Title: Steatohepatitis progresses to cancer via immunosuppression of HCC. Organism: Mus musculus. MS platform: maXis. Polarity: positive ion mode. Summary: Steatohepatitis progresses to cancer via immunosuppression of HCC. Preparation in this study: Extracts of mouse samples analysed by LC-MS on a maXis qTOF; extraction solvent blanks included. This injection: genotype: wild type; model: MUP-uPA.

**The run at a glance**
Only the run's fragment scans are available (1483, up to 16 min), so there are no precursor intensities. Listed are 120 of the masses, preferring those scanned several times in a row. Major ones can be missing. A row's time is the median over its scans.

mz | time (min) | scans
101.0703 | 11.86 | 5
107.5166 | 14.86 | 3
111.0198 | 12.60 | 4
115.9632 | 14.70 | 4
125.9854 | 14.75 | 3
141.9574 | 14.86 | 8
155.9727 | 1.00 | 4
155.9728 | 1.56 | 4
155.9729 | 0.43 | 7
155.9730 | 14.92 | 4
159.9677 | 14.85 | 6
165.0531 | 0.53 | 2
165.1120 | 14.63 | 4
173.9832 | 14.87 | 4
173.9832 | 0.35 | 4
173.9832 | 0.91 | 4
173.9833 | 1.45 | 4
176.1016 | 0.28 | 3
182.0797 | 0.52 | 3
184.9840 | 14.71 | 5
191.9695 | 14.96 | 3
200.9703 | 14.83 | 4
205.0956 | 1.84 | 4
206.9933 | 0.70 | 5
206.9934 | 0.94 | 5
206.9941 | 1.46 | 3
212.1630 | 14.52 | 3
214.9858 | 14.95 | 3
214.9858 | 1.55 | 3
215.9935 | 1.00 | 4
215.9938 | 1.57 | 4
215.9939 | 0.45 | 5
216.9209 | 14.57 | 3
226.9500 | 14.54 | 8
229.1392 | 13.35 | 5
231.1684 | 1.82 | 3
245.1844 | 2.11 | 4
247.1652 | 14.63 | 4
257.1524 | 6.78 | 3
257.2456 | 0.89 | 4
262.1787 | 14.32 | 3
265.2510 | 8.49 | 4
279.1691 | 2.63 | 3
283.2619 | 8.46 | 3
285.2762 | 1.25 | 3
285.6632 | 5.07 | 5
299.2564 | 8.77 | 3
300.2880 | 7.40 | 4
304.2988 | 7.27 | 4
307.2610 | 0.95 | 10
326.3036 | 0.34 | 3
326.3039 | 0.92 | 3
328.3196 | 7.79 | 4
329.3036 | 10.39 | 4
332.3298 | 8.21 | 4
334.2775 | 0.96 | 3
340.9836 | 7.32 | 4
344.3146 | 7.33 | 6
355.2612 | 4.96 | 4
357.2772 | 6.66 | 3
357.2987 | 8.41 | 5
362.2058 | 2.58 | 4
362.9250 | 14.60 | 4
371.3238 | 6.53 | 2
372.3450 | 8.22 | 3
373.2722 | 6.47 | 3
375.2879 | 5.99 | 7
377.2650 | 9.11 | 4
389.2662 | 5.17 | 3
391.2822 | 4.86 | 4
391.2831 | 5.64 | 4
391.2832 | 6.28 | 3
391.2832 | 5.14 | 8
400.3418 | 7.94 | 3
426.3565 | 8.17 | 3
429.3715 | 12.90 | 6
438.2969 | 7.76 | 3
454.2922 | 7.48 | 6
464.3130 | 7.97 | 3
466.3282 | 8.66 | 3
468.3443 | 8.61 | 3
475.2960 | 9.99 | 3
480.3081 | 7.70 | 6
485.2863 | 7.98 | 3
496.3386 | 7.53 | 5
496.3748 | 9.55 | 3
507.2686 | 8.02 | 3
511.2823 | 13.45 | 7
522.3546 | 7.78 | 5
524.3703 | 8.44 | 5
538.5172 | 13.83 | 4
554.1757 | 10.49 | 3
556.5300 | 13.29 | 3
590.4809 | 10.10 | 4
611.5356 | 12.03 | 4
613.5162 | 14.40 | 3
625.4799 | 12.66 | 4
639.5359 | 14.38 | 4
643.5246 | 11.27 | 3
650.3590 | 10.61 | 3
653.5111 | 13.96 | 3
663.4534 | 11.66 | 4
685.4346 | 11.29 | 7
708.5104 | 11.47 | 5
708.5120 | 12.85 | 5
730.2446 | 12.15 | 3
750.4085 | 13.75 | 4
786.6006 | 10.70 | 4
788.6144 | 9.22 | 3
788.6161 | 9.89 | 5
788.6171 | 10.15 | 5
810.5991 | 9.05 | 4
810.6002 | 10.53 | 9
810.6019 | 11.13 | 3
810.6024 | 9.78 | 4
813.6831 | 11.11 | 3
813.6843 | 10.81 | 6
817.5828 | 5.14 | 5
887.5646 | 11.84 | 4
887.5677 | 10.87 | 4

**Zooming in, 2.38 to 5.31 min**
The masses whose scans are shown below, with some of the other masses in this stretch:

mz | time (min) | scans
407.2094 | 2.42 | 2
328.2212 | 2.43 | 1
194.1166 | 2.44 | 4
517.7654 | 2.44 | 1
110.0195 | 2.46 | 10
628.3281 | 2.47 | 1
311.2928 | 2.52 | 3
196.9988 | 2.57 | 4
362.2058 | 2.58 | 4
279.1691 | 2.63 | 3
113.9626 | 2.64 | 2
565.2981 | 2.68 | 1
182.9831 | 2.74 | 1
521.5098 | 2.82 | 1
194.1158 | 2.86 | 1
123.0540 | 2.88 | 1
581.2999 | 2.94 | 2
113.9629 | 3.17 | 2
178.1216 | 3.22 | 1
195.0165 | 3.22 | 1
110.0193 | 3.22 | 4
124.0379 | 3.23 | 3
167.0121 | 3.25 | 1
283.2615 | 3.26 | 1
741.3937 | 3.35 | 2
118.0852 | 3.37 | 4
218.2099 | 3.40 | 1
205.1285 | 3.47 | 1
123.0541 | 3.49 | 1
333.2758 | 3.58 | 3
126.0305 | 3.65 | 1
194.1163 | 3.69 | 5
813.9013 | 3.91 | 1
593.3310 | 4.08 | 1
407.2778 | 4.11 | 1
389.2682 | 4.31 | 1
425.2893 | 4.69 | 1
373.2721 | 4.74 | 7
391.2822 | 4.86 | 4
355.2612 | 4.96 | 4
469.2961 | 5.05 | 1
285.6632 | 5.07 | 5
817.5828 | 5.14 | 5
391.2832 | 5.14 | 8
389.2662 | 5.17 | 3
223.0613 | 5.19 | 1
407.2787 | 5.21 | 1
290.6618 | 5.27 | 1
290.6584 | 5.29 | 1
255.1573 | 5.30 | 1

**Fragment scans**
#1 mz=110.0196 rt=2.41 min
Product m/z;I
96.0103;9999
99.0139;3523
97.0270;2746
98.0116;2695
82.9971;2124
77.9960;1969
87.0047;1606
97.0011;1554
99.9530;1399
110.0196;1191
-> Reads as inorganic or metal-containing ion. A better scan would help confirm this.

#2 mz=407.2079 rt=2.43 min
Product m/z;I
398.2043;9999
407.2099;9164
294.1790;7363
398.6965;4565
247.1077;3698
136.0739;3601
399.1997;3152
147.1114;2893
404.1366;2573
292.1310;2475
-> Fragments with one fitting formula: 147.1114 C6H15N2O2+. Formula: undetermined. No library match.

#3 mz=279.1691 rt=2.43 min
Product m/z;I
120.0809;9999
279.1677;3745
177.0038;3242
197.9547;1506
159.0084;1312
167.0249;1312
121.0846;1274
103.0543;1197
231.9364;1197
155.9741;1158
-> Tentatively Phenylalanylisoleucine, CCC(C)C(NC(=O)C(N)Cc1ccccc1)C(=O)O or a related isomer (C15H22N2O3, [M+H]+).

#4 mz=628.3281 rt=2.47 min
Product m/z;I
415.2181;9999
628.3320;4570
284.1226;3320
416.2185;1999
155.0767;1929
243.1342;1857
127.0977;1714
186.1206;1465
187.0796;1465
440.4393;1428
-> Ion C27H46N7O10+, likely [M+H]+ of C27H45N7O10; structure open. A better scan would help confirm this.
Peak assignments:
  127.0977 C5H11N4+
  628.3320 precursor

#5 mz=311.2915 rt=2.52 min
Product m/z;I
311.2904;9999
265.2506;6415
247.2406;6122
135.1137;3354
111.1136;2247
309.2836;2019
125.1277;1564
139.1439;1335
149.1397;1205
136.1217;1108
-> Neutral losses: C2H6O to 265.2506. Formula: undetermined. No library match.

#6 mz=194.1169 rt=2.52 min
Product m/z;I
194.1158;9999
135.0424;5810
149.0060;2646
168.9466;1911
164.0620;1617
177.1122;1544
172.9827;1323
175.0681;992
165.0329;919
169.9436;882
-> Ion formula C11H16NO2+; adduct and structure open. A better scan would help confirm this.

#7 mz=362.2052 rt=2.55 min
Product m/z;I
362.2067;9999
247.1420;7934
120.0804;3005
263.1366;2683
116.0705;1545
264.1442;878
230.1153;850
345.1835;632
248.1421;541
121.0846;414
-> Tentatively Val-Phe-Pro, CC(C)C(N)C(=O)NC(Cc1ccccc1)C(=O)N1CCCC1C(=O)O or a related isomer (C19H27N3O4, [M+H]+). Likely class: Carboxylic acids and derivatives.
Peak assignments:
  116.0705 C5H10NO2+
  120.0804 C8H10N+
  247.1420 C14H19N2O2+
  248.1421 C18H18N+
  263.1366 C14H19N2O3+
  345.1835 C19H25N2O4+
  362.2067 precursor

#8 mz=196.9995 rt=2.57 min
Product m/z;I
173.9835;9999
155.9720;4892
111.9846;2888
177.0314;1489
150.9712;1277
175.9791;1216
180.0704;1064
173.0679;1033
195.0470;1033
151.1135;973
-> Reads as inorganic or metal-containing ion.

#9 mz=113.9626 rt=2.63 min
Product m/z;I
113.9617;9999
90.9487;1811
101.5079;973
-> Likely iron adduct ion: FeC2H4NO+. A better scan would help confirm this.

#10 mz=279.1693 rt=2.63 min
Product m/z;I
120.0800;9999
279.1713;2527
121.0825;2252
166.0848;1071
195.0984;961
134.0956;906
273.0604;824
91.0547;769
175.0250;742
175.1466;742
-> Ion C15H23N2O3+, likely [M+H]+ of C15H22N2O3; structure open. Likely class: Carboxylic acids and derivatives.
Peak assignments:
  91.0547 C7H7+
  120.0800 C8H10N+
  134.0956 C9H12N+
  166.0848 C9H12NO2+
  175.1466 C13H19+
  279.1713 precursor

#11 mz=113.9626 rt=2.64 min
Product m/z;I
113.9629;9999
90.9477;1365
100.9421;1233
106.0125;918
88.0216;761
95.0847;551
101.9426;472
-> Likely iron adduct ion: FeC2H4NO+. A better scan would help confirm this.

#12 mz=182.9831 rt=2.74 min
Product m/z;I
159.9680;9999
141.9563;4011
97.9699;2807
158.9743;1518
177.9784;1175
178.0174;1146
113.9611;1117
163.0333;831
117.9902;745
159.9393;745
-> Reads as inorganic or metal-containing ion. A better scan would help confirm this.

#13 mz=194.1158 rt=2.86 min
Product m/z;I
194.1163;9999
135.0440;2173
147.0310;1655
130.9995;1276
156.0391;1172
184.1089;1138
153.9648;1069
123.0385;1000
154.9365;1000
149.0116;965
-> Ion formula probably C11H16NO2+. A better scan would help confirm this.

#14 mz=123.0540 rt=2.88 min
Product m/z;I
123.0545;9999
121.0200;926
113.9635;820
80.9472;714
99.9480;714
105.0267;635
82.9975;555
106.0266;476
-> Ion formula probably C6H7N2O+. A better scan would help confirm this.

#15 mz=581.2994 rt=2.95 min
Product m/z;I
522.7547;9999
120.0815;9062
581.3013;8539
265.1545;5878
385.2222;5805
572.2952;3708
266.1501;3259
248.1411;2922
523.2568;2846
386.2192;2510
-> Ion formula probably C28H42N6NaO6+. This ion alone may not settle the call.
Peak assignments:
  120.0815 C8H10N+
  523.2568 C26H36N4NaO6+
  581.3013 precursor

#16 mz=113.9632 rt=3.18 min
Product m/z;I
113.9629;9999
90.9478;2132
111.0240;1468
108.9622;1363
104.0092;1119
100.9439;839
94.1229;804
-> Reads as inorganic or metal-containing ion. A better scan would help confirm this.

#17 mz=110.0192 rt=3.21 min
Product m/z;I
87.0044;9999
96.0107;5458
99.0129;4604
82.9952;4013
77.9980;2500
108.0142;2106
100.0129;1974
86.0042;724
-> Reads as inorganic or metal-containing ion.

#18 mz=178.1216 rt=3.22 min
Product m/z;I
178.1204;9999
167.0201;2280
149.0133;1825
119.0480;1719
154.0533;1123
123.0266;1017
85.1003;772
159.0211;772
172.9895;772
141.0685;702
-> Ion formula probably C11H16NO+. A better scan would help confirm this.

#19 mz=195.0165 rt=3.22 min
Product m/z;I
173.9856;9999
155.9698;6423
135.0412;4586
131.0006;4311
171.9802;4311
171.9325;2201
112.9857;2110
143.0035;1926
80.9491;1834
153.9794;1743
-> Neutral losses: CH2O2 + H2O to 131.0006. Formula: undetermined. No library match.

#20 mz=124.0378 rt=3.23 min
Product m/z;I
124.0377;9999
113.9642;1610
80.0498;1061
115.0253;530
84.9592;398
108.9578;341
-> Ion formula probably C6H6NO2+. A better scan would help confirm this.

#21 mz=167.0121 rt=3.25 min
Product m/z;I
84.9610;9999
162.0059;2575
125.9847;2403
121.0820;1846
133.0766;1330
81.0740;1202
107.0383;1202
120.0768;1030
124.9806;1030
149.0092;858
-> Reads as inorganic or metal-containing ion. A better scan would help confirm this.

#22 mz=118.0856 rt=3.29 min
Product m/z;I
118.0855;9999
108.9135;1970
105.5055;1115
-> Ion formula probably C5H12NO2+. A better scan would help confirm this.

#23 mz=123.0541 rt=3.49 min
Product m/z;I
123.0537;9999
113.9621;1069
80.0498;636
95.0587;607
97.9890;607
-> Ion formula probably C6H7N2O+. A better scan would help confirm this.

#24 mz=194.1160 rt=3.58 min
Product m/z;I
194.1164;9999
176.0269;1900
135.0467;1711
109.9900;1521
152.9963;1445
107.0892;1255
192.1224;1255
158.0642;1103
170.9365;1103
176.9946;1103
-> Ion formula probably C11H16NO2+. A better scan would help confirm this.

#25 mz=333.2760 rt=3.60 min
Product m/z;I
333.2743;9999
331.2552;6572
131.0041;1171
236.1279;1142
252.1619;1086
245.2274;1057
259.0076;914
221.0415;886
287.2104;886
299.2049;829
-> Ion formula probably C20H38NaO2+. This ion alone may not settle the call.

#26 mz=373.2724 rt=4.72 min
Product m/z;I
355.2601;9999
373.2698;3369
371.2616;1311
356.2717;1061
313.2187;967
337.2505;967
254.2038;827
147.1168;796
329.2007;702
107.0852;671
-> Ion formula C24H37O3+; adduct and structure open. Likely class: Steroids and steroid derivatives.
Peak assignments:
  107.0852 C8H11+
  147.1168 C11H15+
  313.2187 C21H29O2+
  337.2505 C24H33O+
  355.2601 C24H35O2+
  373.2698 precursor

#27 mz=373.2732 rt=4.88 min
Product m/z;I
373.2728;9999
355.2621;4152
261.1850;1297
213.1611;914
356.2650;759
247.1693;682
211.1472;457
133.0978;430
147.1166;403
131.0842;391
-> Ion formula C24H37O3+; adduct and structure open. Likely class: Steroids and steroid derivatives.
Peak assignments:
  131.0842 C10H11+
  147.1166 C11H15+
  211.1472 C16H19+
  247.1693 C16H23O2+
  261.1850 C17H25O2+
  355.2621 C24H35O2+
  373.2728 precursor

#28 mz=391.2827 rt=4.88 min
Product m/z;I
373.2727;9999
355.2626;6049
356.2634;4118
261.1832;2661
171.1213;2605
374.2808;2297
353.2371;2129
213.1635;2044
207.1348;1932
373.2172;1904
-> Ion formula C24H39O4+; adduct and structure open.
Peak assignments:
  213.1635 C16H21+
  261.1832 C17H25O2+
  355.2626 C24H35O2+
  373.2727 C24H37O3+

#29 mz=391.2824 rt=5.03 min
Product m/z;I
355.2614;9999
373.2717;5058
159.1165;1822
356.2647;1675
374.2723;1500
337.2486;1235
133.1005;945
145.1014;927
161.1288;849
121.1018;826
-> Ion formula C24H39O4+; adduct and structure open. Likely class: Steroids and steroid derivatives.
Peak assignments:
  121.1018 C9H13+
  133.1005 C10H13+
  145.1014 C11H13+
  159.1165 C12H15+
  337.2486 C24H33O+
  355.2614 C24H35O2+
  373.2717 C24H37O3+

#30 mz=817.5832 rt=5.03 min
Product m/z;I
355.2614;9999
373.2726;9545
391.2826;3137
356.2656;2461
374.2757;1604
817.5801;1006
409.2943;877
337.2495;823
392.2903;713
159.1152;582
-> Ion formula C48H81O10+; adduct and structure open. Likely class: Steroids and steroid derivatives.
Peak assignments:
  159.1152 C12H15+
  337.2495 C24H33O+
  355.2614 C24H35O2+
  373.2726 C24H37O3+
  391.2826 C24H39O4+
  409.2943 C24H41O5+
  817.5801 precursor

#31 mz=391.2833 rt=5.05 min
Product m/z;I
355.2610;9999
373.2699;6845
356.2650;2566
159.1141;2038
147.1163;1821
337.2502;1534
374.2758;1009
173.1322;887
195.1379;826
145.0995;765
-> Ion formula C24H39O4+; adduct and structure open. Likely class: Steroids and steroid derivatives.
Peak assignments:
  145.0995 C11H13+
  147.1163 C11H15+
  173.1322 C13H17+
  195.1379 C12H19O2+
  337.2502 C24H33O+
  355.2610 C24H35O2+
  373.2699 C24H37O3+

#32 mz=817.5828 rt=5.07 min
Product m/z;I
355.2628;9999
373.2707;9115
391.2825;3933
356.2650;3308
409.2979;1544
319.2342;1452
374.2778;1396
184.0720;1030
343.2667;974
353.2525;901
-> Ion formula probably C48H81O10+.
Peak assignments:
  353.2525 C17H37O7+
  355.2628 C24H35O2+
  373.2707 C24H37O3+
  391.2825 C24H39O4+
  409.2979 C24H41O5+

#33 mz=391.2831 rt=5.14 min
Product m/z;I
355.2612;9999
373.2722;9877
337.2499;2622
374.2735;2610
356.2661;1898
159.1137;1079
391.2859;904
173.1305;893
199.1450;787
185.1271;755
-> Ion formula C24H39O4+; adduct and structure open. Likely class: Steroids and steroid derivatives.
Peak assignments:
  173.1305 C13H17+
  337.2499 C24H33O+
  355.2612 C24H35O2+
  373.2722 C24H37O3+
  391.2859 precursor

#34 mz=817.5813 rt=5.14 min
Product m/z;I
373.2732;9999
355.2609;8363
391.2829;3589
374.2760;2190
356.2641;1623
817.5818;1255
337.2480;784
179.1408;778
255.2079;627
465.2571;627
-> Ion formula C48H81O10+; adduct and structure open. Likely class: Steroids and steroid derivatives.
Peak assignments:
  255.2079 C19H27+
  355.2609 C24H35O2+
  373.2732 C24H37O3+
  391.2829 C24H39O4+
  817.5818 precursor

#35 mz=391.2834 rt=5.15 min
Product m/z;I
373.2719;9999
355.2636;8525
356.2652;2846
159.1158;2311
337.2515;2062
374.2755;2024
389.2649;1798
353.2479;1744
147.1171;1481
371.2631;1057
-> Ion formula C24H39O4+; adduct and structure open. Likely class: Steroids and steroid derivatives.
Peak assignments:
  147.1171 C11H15+
  159.1158 C12H15+
  337.2515 C24H33O+
  355.2636 C24H35O2+
  373.2719 C24H37O3+

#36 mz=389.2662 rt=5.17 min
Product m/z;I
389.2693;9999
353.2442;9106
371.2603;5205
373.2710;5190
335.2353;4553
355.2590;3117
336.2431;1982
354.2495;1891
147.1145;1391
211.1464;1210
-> Ion formula C24H37O4+; adduct and structure open. Likely class: Steroids and steroid derivatives.
Peak assignments:
  211.1464 C16H19+
  335.2353 C24H31O+
  353.2442 C24H33O2+
  371.2603 C24H35O3+
  389.2693 precursor
Possible structures (probability):
  0.25 3,12-Diketocholanic acid, CC(CCC(=O)O)C1CCC2C3CCC4CC(=O)CCC4(C)C3CC(=O)C12C as [M+H]+
  0.08 3,7-Diketocholanic acid, CC(CCC(=O)O)C1CCC2C3C(=O)CC4CC(=O)CCC4(C)C3CCC12C as [M+H]+
  0.04 7-Ketodeoxycholic acid, CC(CCC(=O)O)C1CCC2C3C(=O)CC4CC(O)CCC4(C)C3CC(O)C12C as [M+H-H2O]+
  0.63 not listed

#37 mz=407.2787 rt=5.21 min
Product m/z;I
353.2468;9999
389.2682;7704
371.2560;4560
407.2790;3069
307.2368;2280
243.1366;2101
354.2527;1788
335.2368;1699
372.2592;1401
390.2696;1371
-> Tentatively 3-alpha-7-beta-12-keto, CC(CCC(=O)O)C1CCC2C3C(O)CC4CC(O)CCC4(C)C3CC(=O)C12C (C24H38O5, [M+H]+). Likely class: Steroids and steroid derivatives.
Peak assignments:
  335.2368 C24H31O+
  353.2468 C24H33O2+
  371.2560 C24H35O3+
  389.2682 C24H37O4+
  407.2790 precursor
Possible structures for C24H38O5 [M+H]+ (probability):
  0.55 3-alpha-7-beta-12-keto, CC(CCC(=O)O)C1CCC2C3C(O)CC4CC(O)CCC4(C)C3CC(=O)C12C
  0.05 3alpha,12beta-Dihydroxy-11-oxo-5beta-cholan-24-oic Acid, CC(CCC(=O)O)C1CCC2C3CCC4CC(O)CCC4(C)C3C(=O)C(O)C12C
  0.04 CC(CCC(=O)O)C1CC(=O)C2C3CCC4CC(O)CCC4(C)C3CC(O)C12C
  0.36 not listed

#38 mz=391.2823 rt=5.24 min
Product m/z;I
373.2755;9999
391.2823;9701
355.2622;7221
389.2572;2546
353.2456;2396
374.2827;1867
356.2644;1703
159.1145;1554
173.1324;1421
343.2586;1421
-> Ion formula C24H39O4+; adduct and structure open. Likely class: Steroids and steroid derivatives.
Peak assignments:
  173.1324 C13H17+
  355.2622 C24H35O2+
  373.2755 C24H37O3+
  391.2823 precursor

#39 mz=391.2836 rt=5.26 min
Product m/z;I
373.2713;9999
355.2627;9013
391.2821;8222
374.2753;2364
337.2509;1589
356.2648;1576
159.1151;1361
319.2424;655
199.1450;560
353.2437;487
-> Ion formula C24H39O4+; adduct and structure open. Likely class: Steroids and steroid derivatives.
Peak assignments:
  159.1151 C12H15+
  319.2424 C24H31+
  337.2509 C24H33O+
  355.2627 C24H35O2+
  373.2713 C24H37O3+
  391.2821 precursor

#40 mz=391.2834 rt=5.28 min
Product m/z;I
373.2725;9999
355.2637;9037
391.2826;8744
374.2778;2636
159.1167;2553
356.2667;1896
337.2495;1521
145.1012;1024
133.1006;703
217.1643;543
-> Ion formula C24H39O4+; adduct and structure open. Likely class: Steroids and steroid derivatives.
Peak assignments:
  133.1006 C10H13+
  145.1012 C11H13+
  159.1167 C12H15+
  337.2495 C24H33O+
  355.2637 C24H35O2+
  373.2725 C24H37O3+
  391.2826 precursor

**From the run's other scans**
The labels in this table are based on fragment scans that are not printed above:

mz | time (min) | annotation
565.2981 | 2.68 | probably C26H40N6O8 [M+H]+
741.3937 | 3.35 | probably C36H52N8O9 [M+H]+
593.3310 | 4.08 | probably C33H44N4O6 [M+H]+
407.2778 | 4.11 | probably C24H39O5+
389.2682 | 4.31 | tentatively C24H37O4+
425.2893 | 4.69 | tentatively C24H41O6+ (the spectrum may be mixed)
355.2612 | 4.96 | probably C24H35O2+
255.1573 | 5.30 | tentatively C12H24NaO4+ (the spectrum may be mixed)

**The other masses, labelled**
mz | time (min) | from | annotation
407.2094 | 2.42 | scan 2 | no label
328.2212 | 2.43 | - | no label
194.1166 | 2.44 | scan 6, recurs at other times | probably C11H16NO2+ (perhaps background, or a peak's tail)
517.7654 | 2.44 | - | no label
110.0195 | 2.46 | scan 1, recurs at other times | probably an inorganic or metal-containing ion (perhaps background, or a peak's tail)
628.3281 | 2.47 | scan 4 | probably C27H45N7O10 [M+H]+
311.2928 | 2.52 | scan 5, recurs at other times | no label (perhaps background, or a peak's tail)
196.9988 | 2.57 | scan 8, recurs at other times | probably an inorganic or metal-containing ion (perhaps background, or a peak's tail)
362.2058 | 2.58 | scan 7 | tentatively Val-Phe-Pro or an isomer, C19H27N3O4 [M+H]+
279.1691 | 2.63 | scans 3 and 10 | tentatively Phenylalanylisoleucine or an isomer, C15H22N2O3 [M+H]+
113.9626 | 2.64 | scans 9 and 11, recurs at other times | probably an iron adduct ion (perhaps background, or a peak's tail)
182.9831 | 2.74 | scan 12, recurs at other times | probably an inorganic or metal-containing ion (perhaps background, or a peak's tail)
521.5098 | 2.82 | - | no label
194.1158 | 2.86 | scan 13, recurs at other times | tentatively C11H16NO2+ (perhaps background, or a peak's tail)
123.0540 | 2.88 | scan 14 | tentatively C6H7N2O+
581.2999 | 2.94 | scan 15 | tentatively C28H42N6NaO6+
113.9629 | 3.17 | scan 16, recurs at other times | probably an inorganic or metal-containing ion (perhaps background, or a peak's tail)
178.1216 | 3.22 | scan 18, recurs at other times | tentatively C11H16NO+ (perhaps background, or a peak's tail)
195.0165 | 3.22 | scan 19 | no label
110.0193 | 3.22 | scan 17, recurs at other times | probably an inorganic or metal-containing ion (perhaps background, or a peak's tail)
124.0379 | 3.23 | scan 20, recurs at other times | tentatively C6H6NO2+ (perhaps background, or a peak's tail)
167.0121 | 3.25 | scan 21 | probably an inorganic or metal-containing ion
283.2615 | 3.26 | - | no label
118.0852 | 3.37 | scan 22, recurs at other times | tentatively C5H12NO2+ (perhaps background, or a peak's tail)
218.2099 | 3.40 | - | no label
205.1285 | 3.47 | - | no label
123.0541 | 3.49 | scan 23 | tentatively C6H7N2O+
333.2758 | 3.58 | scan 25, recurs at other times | tentatively C20H38NaO2+ (perhaps background, or a peak's tail)
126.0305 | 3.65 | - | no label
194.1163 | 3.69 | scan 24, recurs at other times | tentatively C11H16NO2+ (perhaps background, or a peak's tail)
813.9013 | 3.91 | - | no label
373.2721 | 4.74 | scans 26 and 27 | C24H37O3+
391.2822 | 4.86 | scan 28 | C24H39O4+
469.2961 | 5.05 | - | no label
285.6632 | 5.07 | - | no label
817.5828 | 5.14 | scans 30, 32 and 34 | C48H81O10+
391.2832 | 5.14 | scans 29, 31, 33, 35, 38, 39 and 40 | C24H39O4+
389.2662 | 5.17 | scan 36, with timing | probably [M+H-H2O]+ of the molecule that gives 407.2787 (tentatively 3-alpha-7-beta-12-keto)
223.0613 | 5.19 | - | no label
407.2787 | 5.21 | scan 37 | tentatively 3-alpha-7-beta-12-keto, C24H38O5 [M+H]+
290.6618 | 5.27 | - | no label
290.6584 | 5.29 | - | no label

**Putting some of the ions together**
- At 5.21 min, 2 masses probably come from one molecule, tentatively 3-alpha-7-beta-12-keto (C24H38O5): 407.2787 [M+H]+ and 389.2662 [M+H-H2O]+.